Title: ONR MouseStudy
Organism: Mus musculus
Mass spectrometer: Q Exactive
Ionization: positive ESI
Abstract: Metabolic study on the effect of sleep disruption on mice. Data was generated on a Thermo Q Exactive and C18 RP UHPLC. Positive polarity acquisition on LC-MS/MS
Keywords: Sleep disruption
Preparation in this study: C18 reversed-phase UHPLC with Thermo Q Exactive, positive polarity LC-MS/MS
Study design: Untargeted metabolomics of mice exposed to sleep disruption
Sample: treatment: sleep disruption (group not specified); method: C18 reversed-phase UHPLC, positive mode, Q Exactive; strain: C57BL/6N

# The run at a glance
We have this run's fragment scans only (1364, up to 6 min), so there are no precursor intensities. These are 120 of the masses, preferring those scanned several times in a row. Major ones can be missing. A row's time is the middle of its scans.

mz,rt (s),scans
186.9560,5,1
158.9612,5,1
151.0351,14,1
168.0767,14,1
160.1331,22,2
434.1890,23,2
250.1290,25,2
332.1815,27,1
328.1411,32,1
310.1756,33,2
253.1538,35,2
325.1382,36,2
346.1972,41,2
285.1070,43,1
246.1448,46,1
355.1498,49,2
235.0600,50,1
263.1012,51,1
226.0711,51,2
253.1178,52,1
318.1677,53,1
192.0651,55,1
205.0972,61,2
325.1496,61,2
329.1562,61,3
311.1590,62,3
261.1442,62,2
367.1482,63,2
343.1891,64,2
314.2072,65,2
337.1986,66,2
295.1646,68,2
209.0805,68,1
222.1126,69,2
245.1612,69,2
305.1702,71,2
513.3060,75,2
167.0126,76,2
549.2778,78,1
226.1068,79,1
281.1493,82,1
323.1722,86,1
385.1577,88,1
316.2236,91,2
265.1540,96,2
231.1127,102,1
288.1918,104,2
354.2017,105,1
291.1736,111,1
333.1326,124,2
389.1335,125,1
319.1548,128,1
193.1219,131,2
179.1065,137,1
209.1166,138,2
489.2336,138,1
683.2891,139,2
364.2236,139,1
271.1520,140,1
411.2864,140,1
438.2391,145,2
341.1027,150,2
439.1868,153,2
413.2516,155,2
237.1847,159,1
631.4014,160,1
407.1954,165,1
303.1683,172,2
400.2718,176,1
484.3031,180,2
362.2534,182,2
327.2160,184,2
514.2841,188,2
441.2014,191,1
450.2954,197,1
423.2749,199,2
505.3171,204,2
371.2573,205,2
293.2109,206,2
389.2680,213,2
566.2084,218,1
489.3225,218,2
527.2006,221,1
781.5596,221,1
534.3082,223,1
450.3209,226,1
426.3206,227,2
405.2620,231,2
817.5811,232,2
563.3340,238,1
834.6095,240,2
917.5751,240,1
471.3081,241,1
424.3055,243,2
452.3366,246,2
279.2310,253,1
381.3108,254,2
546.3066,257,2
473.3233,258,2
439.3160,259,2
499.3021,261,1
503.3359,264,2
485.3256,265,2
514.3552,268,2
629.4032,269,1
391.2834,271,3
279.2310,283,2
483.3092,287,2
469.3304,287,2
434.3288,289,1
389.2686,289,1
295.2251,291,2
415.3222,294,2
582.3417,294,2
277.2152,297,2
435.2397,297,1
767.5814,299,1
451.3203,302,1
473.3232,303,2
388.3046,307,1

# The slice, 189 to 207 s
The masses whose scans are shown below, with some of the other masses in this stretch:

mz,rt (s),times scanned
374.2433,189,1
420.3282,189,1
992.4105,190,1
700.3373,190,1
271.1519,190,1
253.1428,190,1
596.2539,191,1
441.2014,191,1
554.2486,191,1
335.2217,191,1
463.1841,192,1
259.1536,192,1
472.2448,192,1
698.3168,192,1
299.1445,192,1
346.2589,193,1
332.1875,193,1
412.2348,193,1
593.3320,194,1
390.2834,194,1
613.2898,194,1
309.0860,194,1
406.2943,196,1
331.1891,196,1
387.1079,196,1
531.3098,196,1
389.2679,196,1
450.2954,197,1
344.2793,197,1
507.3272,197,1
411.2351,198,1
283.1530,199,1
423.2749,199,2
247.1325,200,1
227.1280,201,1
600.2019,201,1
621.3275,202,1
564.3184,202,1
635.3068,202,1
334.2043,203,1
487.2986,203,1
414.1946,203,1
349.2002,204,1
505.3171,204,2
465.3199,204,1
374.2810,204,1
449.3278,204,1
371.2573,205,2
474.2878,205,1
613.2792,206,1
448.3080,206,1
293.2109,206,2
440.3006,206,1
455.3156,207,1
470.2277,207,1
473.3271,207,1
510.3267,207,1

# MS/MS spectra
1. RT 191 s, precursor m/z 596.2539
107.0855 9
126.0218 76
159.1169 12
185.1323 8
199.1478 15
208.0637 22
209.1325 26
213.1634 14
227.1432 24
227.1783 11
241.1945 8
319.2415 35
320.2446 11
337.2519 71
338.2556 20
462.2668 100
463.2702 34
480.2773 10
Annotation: Tentatively 3-Sulfocholyltaurine, CC(CCC(=O)NCCS(=O)(=O)O)C1CCC2C3C(O)CC4CC(OS(=O)(=O)O)CCC4(C)C3CC(O)C12C or a related isomer (C26H45NO10S2, [M+H]+).
Structure candidates for C26H45NO10S2 [M+H]+, most likely first:
  3-Sulfocholyltaurine, CC(CCC(=O)NCCS(=O)(=O)O)C1CCC2C3C(O)CC4CC(OS(=O)(=O)O)CCC4(C)C3CC(O)C12C (0.40)
  CC(CCC(=O)NCCS(=O)(=O)O)C1CCC2C3C(OS(=O)(=O)O)CC4CC(O)CCC4(C)C3CC(O)C12C (0.13)
  CC(CCC(=O)NCCS(=O)(=O)O)C1CCC2C3C(OS(=O)(=O)O)C(O)C4CC(O)CCC4(C)C3CCC12C (0.06)
  something else (0.41)
Peaks:
  107.0855 = C8H11+
  126.0218 = C2H8NO3S+
  159.1169 = C12H15+
  185.1323 = C14H17+
  199.1478 = C15H19+
  208.0637 = C7H14NO4S+
  209.1325 = C16H17+
  213.1634 = C16H21+
  227.1432 = C16H19O+
  227.1783 = C17H23+
  241.1945 = C18H25+
  319.2415 = C24H31+
  337.2519 = C24H33O+
  462.2668 = C22H40NO9+
  480.2773 = C22H42NO10+

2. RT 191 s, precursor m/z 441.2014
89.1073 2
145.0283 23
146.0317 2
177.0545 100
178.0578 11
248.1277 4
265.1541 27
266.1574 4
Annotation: C24H28N2O6, seen as [M+H]+. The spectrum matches Diferuloyl putrescine, COc1cc(C=CC(=O)NCCCCNC(=O)C=Cc2ccc(O)c(OC)c2)ccc1O (MSI level 2).
Peaks:
  145.0283 = C9H5O2+
  177.0545 = C10H9O3+ feruloyl acylium
  248.1277 = C14H18NO3+
  265.1541 = C14H21N2O3+

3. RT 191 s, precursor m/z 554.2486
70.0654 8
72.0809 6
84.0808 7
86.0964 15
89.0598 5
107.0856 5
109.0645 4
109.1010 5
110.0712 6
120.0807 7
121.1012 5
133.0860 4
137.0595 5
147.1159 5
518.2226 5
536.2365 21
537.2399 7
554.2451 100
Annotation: Ranked ion formulas (unconfirmed): C29H36N3O8+, score 0.41; C27H35F3N3O6+, score 0.11. Mass differences fit H2O to 536.2365. Fragments with one fitting formula: 120.0807 C8H10N+, 109.1010 C8H13+, 107.0856 C8H11+, 89.0598 C4H9O2+, 86.0964 C5H12N+, 84.0808 C5H10N+, 72.0809 C4H10N+, 70.0654 C4H8N+.

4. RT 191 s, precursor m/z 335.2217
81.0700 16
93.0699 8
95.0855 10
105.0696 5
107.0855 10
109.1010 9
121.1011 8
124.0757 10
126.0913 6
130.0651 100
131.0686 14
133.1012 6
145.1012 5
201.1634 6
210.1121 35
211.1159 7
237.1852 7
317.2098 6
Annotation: Best ion formula, uncertain: C20H31O4+. Much of the strong signal is not assigned to this ion.

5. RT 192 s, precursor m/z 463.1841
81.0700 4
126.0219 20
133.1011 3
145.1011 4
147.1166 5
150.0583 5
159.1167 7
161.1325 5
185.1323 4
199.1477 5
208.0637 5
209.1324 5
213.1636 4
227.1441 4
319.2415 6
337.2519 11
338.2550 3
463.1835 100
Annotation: Comes out with scan 2, and together they fit one molecule, C24H28N2O6, as [M+H]+ there and [M+Na]+ here. [M+Na]+ of C24H28N2O6; best candidate, uncertain: Diferuloyl putrescine, COc1cc(C=CC(=O)NCCCCNC(=O)C=Cc2ccc(O)c(OC)c2)ccc1O. A better scan would help confirm this.
Structure candidates for C24H28N2O6 [M+Na]+, most likely first:
  Diferuloyl putrescine, COc1cc(C=CC(=O)NCCCCNC(=O)C=Cc2ccc(O)c(OC)c2)ccc1O (0.61)
  COc1ccc(C=CC(=O)NCCCCNC(=O)C=Cc2ccc(OC)c(O)c2)cc1O (0.04)
  something else (0.35)
Peaks:
  81.0700 = C6H9+
  145.1011 = C11H13+
  147.1166 = C11H15+
  159.1167 = C12H15+
  161.1325 = C12H17+
  185.1323 = C14H17+
  199.1477 = C15H19+
  208.0637 = C13H8N2O+•
  209.1324 = C16H17+
  213.1636 = C16H21+
  227.1441 = C16H19O+
  463.1835 = C24H28N2NaO6+ (precursor)

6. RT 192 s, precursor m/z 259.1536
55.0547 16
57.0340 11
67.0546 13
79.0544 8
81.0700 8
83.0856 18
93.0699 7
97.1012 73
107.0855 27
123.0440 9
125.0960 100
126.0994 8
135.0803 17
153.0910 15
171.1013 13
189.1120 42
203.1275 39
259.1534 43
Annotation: Ion C13H23O5+, likely [M+H]+ of C13H22O5; structure open.
Structure candidates for C13H22O5 [M+H]+, most likely first:
  COC(=O)CCCCCCCC(=O)OCC1CO1 (in silico) (0.05)
  9-[(3-methyloxiran-2-yl)methoxy]-9-oxononanoic acid, CC1OC1COC(=O)CCCCCCCC(=O)O (0.04)
  10-(oxiran-2-ylmethoxy)-10-oxodecanoic acid, O=C(O)CCCCCCCCC(=O)OCC1CO1 (0.03)
  something else (0.88)
Peaks:
  55.0547 = C4H7+
  57.0340 = C3H5O+
  67.0546 = C5H7+
  79.0544 = C6H7+
  81.0700 = C6H9+
  83.0856 = C6H11+
  93.0699 = C7H9+
  97.1012 = C7H13+
  107.0855 = C8H11+
  123.0440 = C7H7O2+
  125.0960 = C8H13O+
  135.0803 = C9H11O+
  153.0910 = C9H13O2+
  171.1013 = C9H15O3+ loss of C4H8O2
  189.1120 = C9H17O4+ loss of C4H6O
  203.1275 = C10H19O4+ loss of C3H4O
  259.1534 = C13H23O5+ (precursor)

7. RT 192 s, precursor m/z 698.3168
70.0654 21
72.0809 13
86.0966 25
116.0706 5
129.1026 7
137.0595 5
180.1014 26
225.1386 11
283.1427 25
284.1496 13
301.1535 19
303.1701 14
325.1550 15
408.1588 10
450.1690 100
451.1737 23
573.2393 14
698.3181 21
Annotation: Best ion formula, uncertain: C35H48N5O8S+. A better scan would help confirm this.
Peaks:
  70.0654 = C4H8N+
  72.0809 = C4H10N+
  86.0966 = C5H12N+
  116.0706 = C5H10NO2+
  129.1026 = C6H13N2O+
  137.0595 = C8H9O2+
  180.1014 = C10H14NO2+
  303.1701 = C17H23N2O3+
  408.1588 = C19H26N3O5S+
  450.1690 = C21H28N3O6S+
  698.3181 = C35H48N5O8S+ (precursor)

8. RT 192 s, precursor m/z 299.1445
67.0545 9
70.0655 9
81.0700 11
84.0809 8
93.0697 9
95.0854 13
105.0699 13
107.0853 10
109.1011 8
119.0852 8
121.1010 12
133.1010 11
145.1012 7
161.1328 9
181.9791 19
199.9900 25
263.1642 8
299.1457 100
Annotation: Fragments with one fitting formula: 161.1328 C12H17+, 145.1012 C11H13+, 119.0852 C9H11+, 109.1011 C8H13+, 107.0853 C8H11+, 105.0699 C8H9+, 95.0854 C7H11+, 93.0697 C7H9+, 84.0809 C5H10N+, 81.0700 C6H9+, 70.0655 C4H8N+, 67.0545 C5H7+.

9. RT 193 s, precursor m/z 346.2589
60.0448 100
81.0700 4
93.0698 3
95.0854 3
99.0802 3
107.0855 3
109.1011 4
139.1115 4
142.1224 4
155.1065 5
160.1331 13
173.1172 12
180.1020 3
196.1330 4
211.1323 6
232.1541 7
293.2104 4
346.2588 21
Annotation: Best ion formula, uncertain: C18H36NO5+. A better scan would help confirm this.
Peaks:
  60.0448 = C2H6NO+
  109.1011 = C8H13+
  139.1115 = C9H15O+
  155.1065 = C9H15O2+
  160.1331 = C8H18NO2+
  173.1172 = C9H17O3+
  232.1541 = C11H22NO4+
  346.2588 = C18H36NO5+ (precursor)

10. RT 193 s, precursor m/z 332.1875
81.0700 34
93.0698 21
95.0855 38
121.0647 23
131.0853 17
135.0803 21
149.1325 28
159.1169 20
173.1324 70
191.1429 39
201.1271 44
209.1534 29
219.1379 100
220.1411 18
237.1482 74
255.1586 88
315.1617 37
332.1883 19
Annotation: The ion is C16H30NO4S+.
Peaks:
  81.0700 = C6H9+
  93.0698 = C7H9+
  95.0855 = C7H11+
  121.0647 = C8H9O+
  131.0853 = C10H11+
  135.0803 = C9H11O+
  149.1325 = C11H17+
  159.1169 = C12H15+
  173.1324 = C13H17+
  191.1429 = C13H19O+
  201.1271 = C14H17O+
  209.1534 = C13H21O2+
  219.1379 = C14H19O2+
  237.1482 = C14H21O3+
  255.1586 = C14H23O4+ loss of C2H7NS
  315.1617 = C16H27O4S+ loss of NH3
  332.1883 = C16H30NO4S+ (precursor)

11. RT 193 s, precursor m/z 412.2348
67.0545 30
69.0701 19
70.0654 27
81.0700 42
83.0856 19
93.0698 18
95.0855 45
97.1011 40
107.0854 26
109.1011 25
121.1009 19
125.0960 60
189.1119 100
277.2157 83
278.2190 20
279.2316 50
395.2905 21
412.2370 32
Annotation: The ion is C18H38NO7S+.
Peaks:
  67.0545 = C5H7+
  69.0701 = C5H9+
  81.0700 = C6H9+
  83.0856 = C6H11+
  93.0698 = C7H9+
  95.0855 = C7H11+
  97.1011 = C7H13+
  107.0854 = C8H11+
  109.1011 = C8H13+
  125.0960 = C8H13O+
  189.1119 = C9H17O4+
  412.2370 = C18H38NO7S+ (precursor)

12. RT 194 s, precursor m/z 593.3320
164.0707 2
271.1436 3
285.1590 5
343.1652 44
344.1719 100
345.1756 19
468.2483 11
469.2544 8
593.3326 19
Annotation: Ion C33H45N4O6+, likely [M+H]+ of C33H44N4O6; structure open.
Structure candidates for C33H44N4O6 [M+H]+, most likely first:
  CCC1=C(C)C(Cc2[nH]c(C=C3N=C(CC4NC(=O)C(C)C4CC)C(C)=C3CCC(=O)O)c(CCC(=O)O)c2C)NC1=O (in silico) (0.16)
  something else (0.84)
Peaks:
  285.1590 = C17H21N2O2+
  343.1652 = C19H23N2O4+
  344.1719 = C19H24N2O4+•
  468.2483 = C26H34N3O5+
  593.3326 = C33H45N4O6+ (precursor)

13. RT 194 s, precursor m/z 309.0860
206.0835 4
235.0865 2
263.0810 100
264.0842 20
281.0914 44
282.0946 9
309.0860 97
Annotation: Likely Flazin, O=C(O)c1cc2c([nH]c3ccccc32)c(-c2ccc(CO)o2)n1 (C17H12N2O4, [M+H]+).
Structure candidates for C17H12N2O4 [M+H]+, most likely first:
  Flazin, O=C(O)c1cc2c([nH]c3ccccc32)c(-c2ccc(CO)o2)n1 (0.75)
  something else (0.25)
Peaks:
  263.0810 = C16H11N2O2+ loss of CH2O2
  281.0914 = C16H13N2O3+ loss of CO
  309.0860 = C17H13N2O4+ (precursor)

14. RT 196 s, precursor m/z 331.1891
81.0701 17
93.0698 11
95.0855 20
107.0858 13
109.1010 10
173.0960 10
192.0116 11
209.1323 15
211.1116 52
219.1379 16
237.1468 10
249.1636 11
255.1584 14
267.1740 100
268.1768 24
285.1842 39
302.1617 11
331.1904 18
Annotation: Ion C20H27O4+, likely [M+H]+ of C20H26O4; structure open.
Structure candidates for C20H26O4 [M+H]+, most likely first:
  15-Hydroxy-7-oxodehydroabietic acid, CC(C)(O)c1ccc2c(c1)C(=O)CC1C(C)(C(=O)O)CCCC21C (0.34)
  C=C1C(=O)C23CCC4C(C)(C(=O)O)CCCC4(C)C2=CCC1(O)C3 (0.09)
  C=C(CO)c1ccc2c(c1)C(O)CC1C(C)(C(=O)O)CCCC21C (0.07)
  C=C1C(=O)C23CC1CC=C2C1(C)CCCC(C)(C(=O)O)C1C(O)C3 (0.04)
  something else (0.46)
Peaks:
  81.0701 = C6H9+
  93.0698 = C7H9+
  95.0855 = C7H11+
  107.0858 = C8H11+
  109.1010 = C8H13+
  173.0960 = C12H13O+
  209.1323 = C16H17+
  211.1116 = C15H15O+
  219.1379 = C14H19O2+
  249.1636 = C19H21+
  255.1584 = C14H23O4+ loss of C6H4
  267.1740 = C19H23O+ loss of CH2O2 + H2O
  285.1842 = C19H25O2+ loss of CH2O2
  331.1904 = C20H27O4+ (precursor)

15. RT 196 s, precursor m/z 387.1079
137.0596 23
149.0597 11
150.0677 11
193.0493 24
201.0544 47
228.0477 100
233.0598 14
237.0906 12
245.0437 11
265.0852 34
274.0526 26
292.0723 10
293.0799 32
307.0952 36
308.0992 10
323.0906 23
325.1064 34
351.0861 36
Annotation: The ion is C20H19O8+.
Peaks:
  137.0596 = C8H9O2+
  149.0597 = C9H9O2+
  150.0677 = C9H10O2+•
  193.0493 = C10H9O4+
  201.0544 = C12H9O3+
  233.0598 = C16H9O2+
  237.0906 = C16H13O2+
  245.0437 = C13H9O5+
  265.0852 = C17H13O3+
  292.0723 = C18H12O4+•
  293.0799 = C18H13O4+ loss of C2H6O4
  307.0952 = C19H15O4+ loss of CH4O4
  323.0906 = C19H15O5+ loss of CH2O2 + H2O
  325.1064 = C19H17O5+ loss of CH2O3
  351.0861 = C20H15O6+ loss of 2 H2O

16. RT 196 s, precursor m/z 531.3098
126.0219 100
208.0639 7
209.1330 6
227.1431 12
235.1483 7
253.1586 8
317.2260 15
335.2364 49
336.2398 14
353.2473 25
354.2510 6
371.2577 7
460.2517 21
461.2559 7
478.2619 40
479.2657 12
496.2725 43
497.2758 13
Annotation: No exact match. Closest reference: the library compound, CC(CCC(=O)O)C1CCC2C3C(O)CC4CC(NCCS(=O)(=O)O)CCC4(C)C3CC(O)C12C ([M+NH4]+ 533.3255), shifted by -2.0157 (-H2). Formula C26H43NO7S, [M+NH4]+. Treat the relationship as a lead only.
Peaks:
  126.0219 = C2H8NO3S+
  227.1431 = C16H19O+
  460.2517 = C26H38NO4S+
  478.2619 = C26H40NO5S+ loss of 2 H2O + NH3
  496.2725 = C26H42NO6S+ loss of H2O + NH3

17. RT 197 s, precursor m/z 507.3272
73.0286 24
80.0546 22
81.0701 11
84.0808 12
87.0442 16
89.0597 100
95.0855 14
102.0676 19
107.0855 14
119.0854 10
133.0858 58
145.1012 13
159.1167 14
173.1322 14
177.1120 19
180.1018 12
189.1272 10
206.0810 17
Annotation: Ranked ion formulas (unconfirmed): C24H47N2O9+, score 0.13. Fragments with one fitting formula: 173.1322 C13H17+, 159.1167 C12H15+, 145.1012 C11H13+, 119.0854 C9H11+, 107.0855 C8H11+, 95.0855 C7H11+, 89.0597 C4H9O2+, 87.0442 C4H7O2+, 84.0808 C5H10N+, 81.0701 C6H9+, 73.0286 C3H5O2+.

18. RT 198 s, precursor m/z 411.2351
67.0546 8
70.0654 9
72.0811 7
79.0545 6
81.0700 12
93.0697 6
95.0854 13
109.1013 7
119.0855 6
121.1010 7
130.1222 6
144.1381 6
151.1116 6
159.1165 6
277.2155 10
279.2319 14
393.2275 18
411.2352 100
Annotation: Fragments with one fitting formula: 159.1165 C12H15+, 119.0855 C9H11+, 109.1013 C8H13+, 95.0854 C7H11+, 93.0697 C7H9+, 81.0700 C6H9+, 79.0545 C6H7+, 72.0811 C4H10N+, 70.0654 C4H8N+, 67.0546 C5H7+.

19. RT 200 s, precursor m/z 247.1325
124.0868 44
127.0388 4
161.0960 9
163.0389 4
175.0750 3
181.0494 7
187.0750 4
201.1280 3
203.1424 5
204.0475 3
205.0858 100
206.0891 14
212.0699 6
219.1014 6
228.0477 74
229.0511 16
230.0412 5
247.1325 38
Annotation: The ion is C15H19O3+.

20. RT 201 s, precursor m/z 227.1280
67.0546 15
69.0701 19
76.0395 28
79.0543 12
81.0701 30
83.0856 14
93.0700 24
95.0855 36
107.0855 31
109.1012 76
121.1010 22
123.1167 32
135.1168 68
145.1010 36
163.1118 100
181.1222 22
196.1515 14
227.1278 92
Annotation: Mass differences fit CH2O2 to 181.1222, CH2O2 + H2O to 163.1118, C5H8O4 to 95.0855, C6H10O4 to 81.0701. Fragments with one fitting formula: 135.1168 C10H15+, 123.1167 C9H15+, 109.1012 C8H13+, 107.0855 C8H11+, 95.0855 C7H11+, 93.0700 C7H9+, 83.0856 C6H11+, 81.0701 C6H9+, 79.0543 C6H7+, 76.0395 C2H6NO2+, 69.0701 C5H9+, 67.0546 C5H7+.

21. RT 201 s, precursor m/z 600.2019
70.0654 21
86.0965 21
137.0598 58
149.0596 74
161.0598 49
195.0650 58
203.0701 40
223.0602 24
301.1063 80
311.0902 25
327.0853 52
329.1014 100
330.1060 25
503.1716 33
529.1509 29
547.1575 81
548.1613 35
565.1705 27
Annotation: Best ion formula, uncertain: C30H34NO12+.
Peaks:
  137.0598 = C8H9O2+
  149.0596 = C9H9O2+
  161.0598 = C10H9O2+
  195.0650 = C10H11O4+
  203.0701 = C12H11O3+
  223.0602 = C11H11O5+
  301.1063 = C17H17O5+
  311.0902 = C18H15O5+
  327.0853 = C18H15O6+
  329.1014 = C18H17O6+
  503.1716 = C29H27O8+
  529.1509 = C30H25O9+
  547.1575 = C30H27O10+ loss of 2 H2O + NH3
  565.1705 = C30H29O11+ loss of H2O + NH3

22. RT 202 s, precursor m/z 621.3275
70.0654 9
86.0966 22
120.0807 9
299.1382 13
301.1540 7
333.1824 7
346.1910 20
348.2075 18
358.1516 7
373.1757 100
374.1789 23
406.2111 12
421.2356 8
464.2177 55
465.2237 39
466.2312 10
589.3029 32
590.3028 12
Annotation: Best ion formula, uncertain: C34H45N4O7+.
Peaks:
  70.0654 = C4H8N+
  86.0966 = C5H12N+
  120.0807 = C8H10N+
  299.1382 = C17H19N2O3+
  301.1540 = C17H21N2O3+
  333.1824 = C18H25N2O4+
  346.1910 = C22H24N3O+
  348.2075 = C22H26N3O+
  373.1757 = C20H25N2O5+
  406.2111 = C24H28N3O3+
  464.2177 = C26H30N3O5+
  465.2237 = C26H31N3O5+•
  466.2312 = C26H32N3O5+
  589.3029 = C33H41N4O6+ loss of CH4O

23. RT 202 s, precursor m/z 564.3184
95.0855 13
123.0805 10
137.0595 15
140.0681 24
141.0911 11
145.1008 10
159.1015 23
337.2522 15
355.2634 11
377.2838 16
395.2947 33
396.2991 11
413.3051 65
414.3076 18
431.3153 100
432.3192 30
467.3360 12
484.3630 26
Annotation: Best ion formula, uncertain: C27H50NO9S+.

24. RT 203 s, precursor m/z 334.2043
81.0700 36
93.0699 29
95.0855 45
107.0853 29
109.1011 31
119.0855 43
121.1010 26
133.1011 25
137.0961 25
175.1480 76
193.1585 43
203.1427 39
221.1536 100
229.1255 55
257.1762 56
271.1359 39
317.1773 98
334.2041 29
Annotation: The ion is C16H32NO4S+.
Peaks:
  81.0700 = C6H9+
  93.0699 = C7H9+
  95.0855 = C7H11+
  107.0853 = C8H11+
  109.1011 = C8H13+
  119.0855 = C9H11+
  137.0961 = C9H13O+
  175.1480 = C13H19+
  193.1585 = C13H21O+
  203.1427 = C14H19O+
  221.1536 = C14H21O2+
  229.1255 = C12H21O2S+
  257.1762 = C14H25O4+ loss of C2H7NS
  271.1359 = C14H23O3S+
  317.1773 = C16H29O4S+ loss of NH3
  334.2041 = C16H32NO4S+ (precursor)

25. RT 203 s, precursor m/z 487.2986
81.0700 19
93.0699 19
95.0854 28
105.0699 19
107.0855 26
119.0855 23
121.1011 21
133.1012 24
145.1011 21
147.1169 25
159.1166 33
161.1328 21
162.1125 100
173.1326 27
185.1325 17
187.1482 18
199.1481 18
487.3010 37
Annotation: Ranked ion formulas (unconfirmed): C28H43N2O3S+, score 0.16. Fragments with one fitting formula: 173.1326 C13H17+, 161.1328 C12H17+, 159.1166 C12H15+, 147.1169 C11H15+, 145.1011 C11H13+, 119.0855 C9H11+, 107.0855 C8H11+, 105.0699 C8H9+, 95.0854 C7H11+, 93.0699 C7H9+, 81.0700 C6H9+.

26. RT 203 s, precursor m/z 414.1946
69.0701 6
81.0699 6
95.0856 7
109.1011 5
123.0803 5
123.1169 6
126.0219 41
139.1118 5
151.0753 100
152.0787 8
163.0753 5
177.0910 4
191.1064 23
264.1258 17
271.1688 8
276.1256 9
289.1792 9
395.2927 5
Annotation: Ion C20H32NO6S+, likely [M+H]+ of C20H31NO6S; structure open. Likely class: Benzopyrans.
Structure candidates for C20H31NO6S [M+H]+, most likely first:
  Cc1c(O)cc2c(c1C)OC(C)(CCCC(C)C(=O)NCCS(=O)(=O)O)CC2 (in silico) (0.21)
  something else (0.79)
Peaks:
  69.0701 = C5H9+
  81.0699 = C6H9+
  95.0856 = C7H11+
  109.1011 = C8H13+
  123.0803 = C8H11O+
  123.1169 = C9H15+
  126.0219 = C2H8NO3S+
  139.1118 = C9H15O+
  151.0753 = C9H11O2+
  163.0753 = C10H11O2+
  177.0910 = C11H13O2+
  191.1064 = C12H15O2+
  264.1258 = C11H22NO4S+
  271.1688 = C18H23O2+
  276.1256 = C12H22NO4S+
  289.1792 = C18H25O3+

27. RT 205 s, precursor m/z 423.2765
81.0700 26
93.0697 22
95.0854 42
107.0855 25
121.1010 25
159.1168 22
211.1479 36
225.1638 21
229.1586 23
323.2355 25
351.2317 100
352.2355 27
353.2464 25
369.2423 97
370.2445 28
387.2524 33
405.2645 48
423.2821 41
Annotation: Ion C24H39O6+, likely [M+H]+ of C24H38O6; structure open.
Structure candidates for C24H38O6 [M+H]+, most likely first:
  CC(CCC(=O)O)C1CCC2C3C(O)CC4CC(O)CCC4(C)C3C(=O)C(O)C12C (0.23)
  CC(CCC(=O)O)C1CCC2C3C(=O)C(O)C4CC(O)CCC4(C)C3CC(O)C12C (0.14)
  CC(CCC(=O)O)C1CCC2C3C(O)CC4CC(O)CCC4(C)C3(O)CC(=O)C12C (0.04)
  something else (0.59)
Peaks:
  81.0700 = C6H9+
  93.0697 = C7H9+
  95.0854 = C7H11+
  107.0855 = C8H11+
  159.1168 = C12H15+
  211.1479 = C16H19+
  225.1638 = C17H21+
  229.1586 = C16H21O+
  323.2355 = C23H31O+
  351.2317 = C24H31O2+
  369.2423 = C24H33O3+ loss of 3 H2O
  387.2524 = C24H35O4+ loss of 2 H2O
  405.2645 = C24H37O5+ loss of H2O

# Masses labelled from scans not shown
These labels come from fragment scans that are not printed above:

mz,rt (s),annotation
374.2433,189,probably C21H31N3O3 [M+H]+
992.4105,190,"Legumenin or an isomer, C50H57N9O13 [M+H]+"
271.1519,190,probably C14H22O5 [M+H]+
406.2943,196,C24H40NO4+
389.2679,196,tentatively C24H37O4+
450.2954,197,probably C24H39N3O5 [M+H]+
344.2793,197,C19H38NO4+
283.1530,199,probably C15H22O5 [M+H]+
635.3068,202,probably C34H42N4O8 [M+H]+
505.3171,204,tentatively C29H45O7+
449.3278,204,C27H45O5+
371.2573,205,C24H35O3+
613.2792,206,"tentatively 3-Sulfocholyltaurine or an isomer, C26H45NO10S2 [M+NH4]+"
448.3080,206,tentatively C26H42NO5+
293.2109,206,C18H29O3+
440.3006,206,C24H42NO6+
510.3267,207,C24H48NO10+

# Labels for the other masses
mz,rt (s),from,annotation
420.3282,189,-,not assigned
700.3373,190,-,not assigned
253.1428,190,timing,probably [M+H-H2O]+ of the molecule that gives 271.1519 (C14H22O5)
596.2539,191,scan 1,"tentatively 3-Sulfocholyltaurine or an isomer, C26H45NO10S2 [M+H]+"
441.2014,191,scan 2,"putatively Diferuloyl putrescine, C24H28N2O6 [M+H]+"
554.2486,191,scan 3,not assigned
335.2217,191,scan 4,tentatively C20H31O4+ (the spectrum may be mixed)
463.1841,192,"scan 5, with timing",probably [M+Na]+ of the molecule that gives 441.2014 (putatively Diferuloyl putrescine)
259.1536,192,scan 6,probably C13H22O5 [M+H]+
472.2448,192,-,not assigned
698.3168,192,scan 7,tentatively C35H48N5O8S+
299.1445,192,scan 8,not assigned
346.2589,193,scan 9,tentatively C18H36NO5+
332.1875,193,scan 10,C16H30NO4S+
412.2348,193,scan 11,C18H38NO7S+
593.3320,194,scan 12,probably C33H44N4O6 [M+H]+
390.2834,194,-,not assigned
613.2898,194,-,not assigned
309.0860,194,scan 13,"likely Flazin, C17H12N2O4 [M+H]+"
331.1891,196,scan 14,probably C20H26O4 [M+H]+
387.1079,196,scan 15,C20H19O8+
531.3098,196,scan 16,probably C26H43NO7S [M+NH4]+
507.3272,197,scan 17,not assigned
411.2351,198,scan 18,not assigned
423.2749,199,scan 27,probably C24H38O6 [M+H]+
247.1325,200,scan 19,probably C15H19O3+
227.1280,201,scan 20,not assigned
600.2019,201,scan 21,tentatively C30H34NO12+
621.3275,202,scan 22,tentatively C34H45N4O7+
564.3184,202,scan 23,tentatively C27H50NO9S+
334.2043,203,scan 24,C16H32NO4S+
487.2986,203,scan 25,not assigned
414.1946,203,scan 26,probably C20H31NO6S [M+H]+
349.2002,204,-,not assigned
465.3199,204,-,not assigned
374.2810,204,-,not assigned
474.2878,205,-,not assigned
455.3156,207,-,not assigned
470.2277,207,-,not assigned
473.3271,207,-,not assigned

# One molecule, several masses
- At 190 s, 2 masses probably come from one molecule, C14H22O5: 271.1519 [M+H]+ and 253.1428 [M+H-H2O]+.
- At 191 s, 2 masses probably come from one molecule, putatively Diferuloyl putrescine (C24H28N2O6): 441.2014 [M+H]+ and 463.1841 [M+Na]+.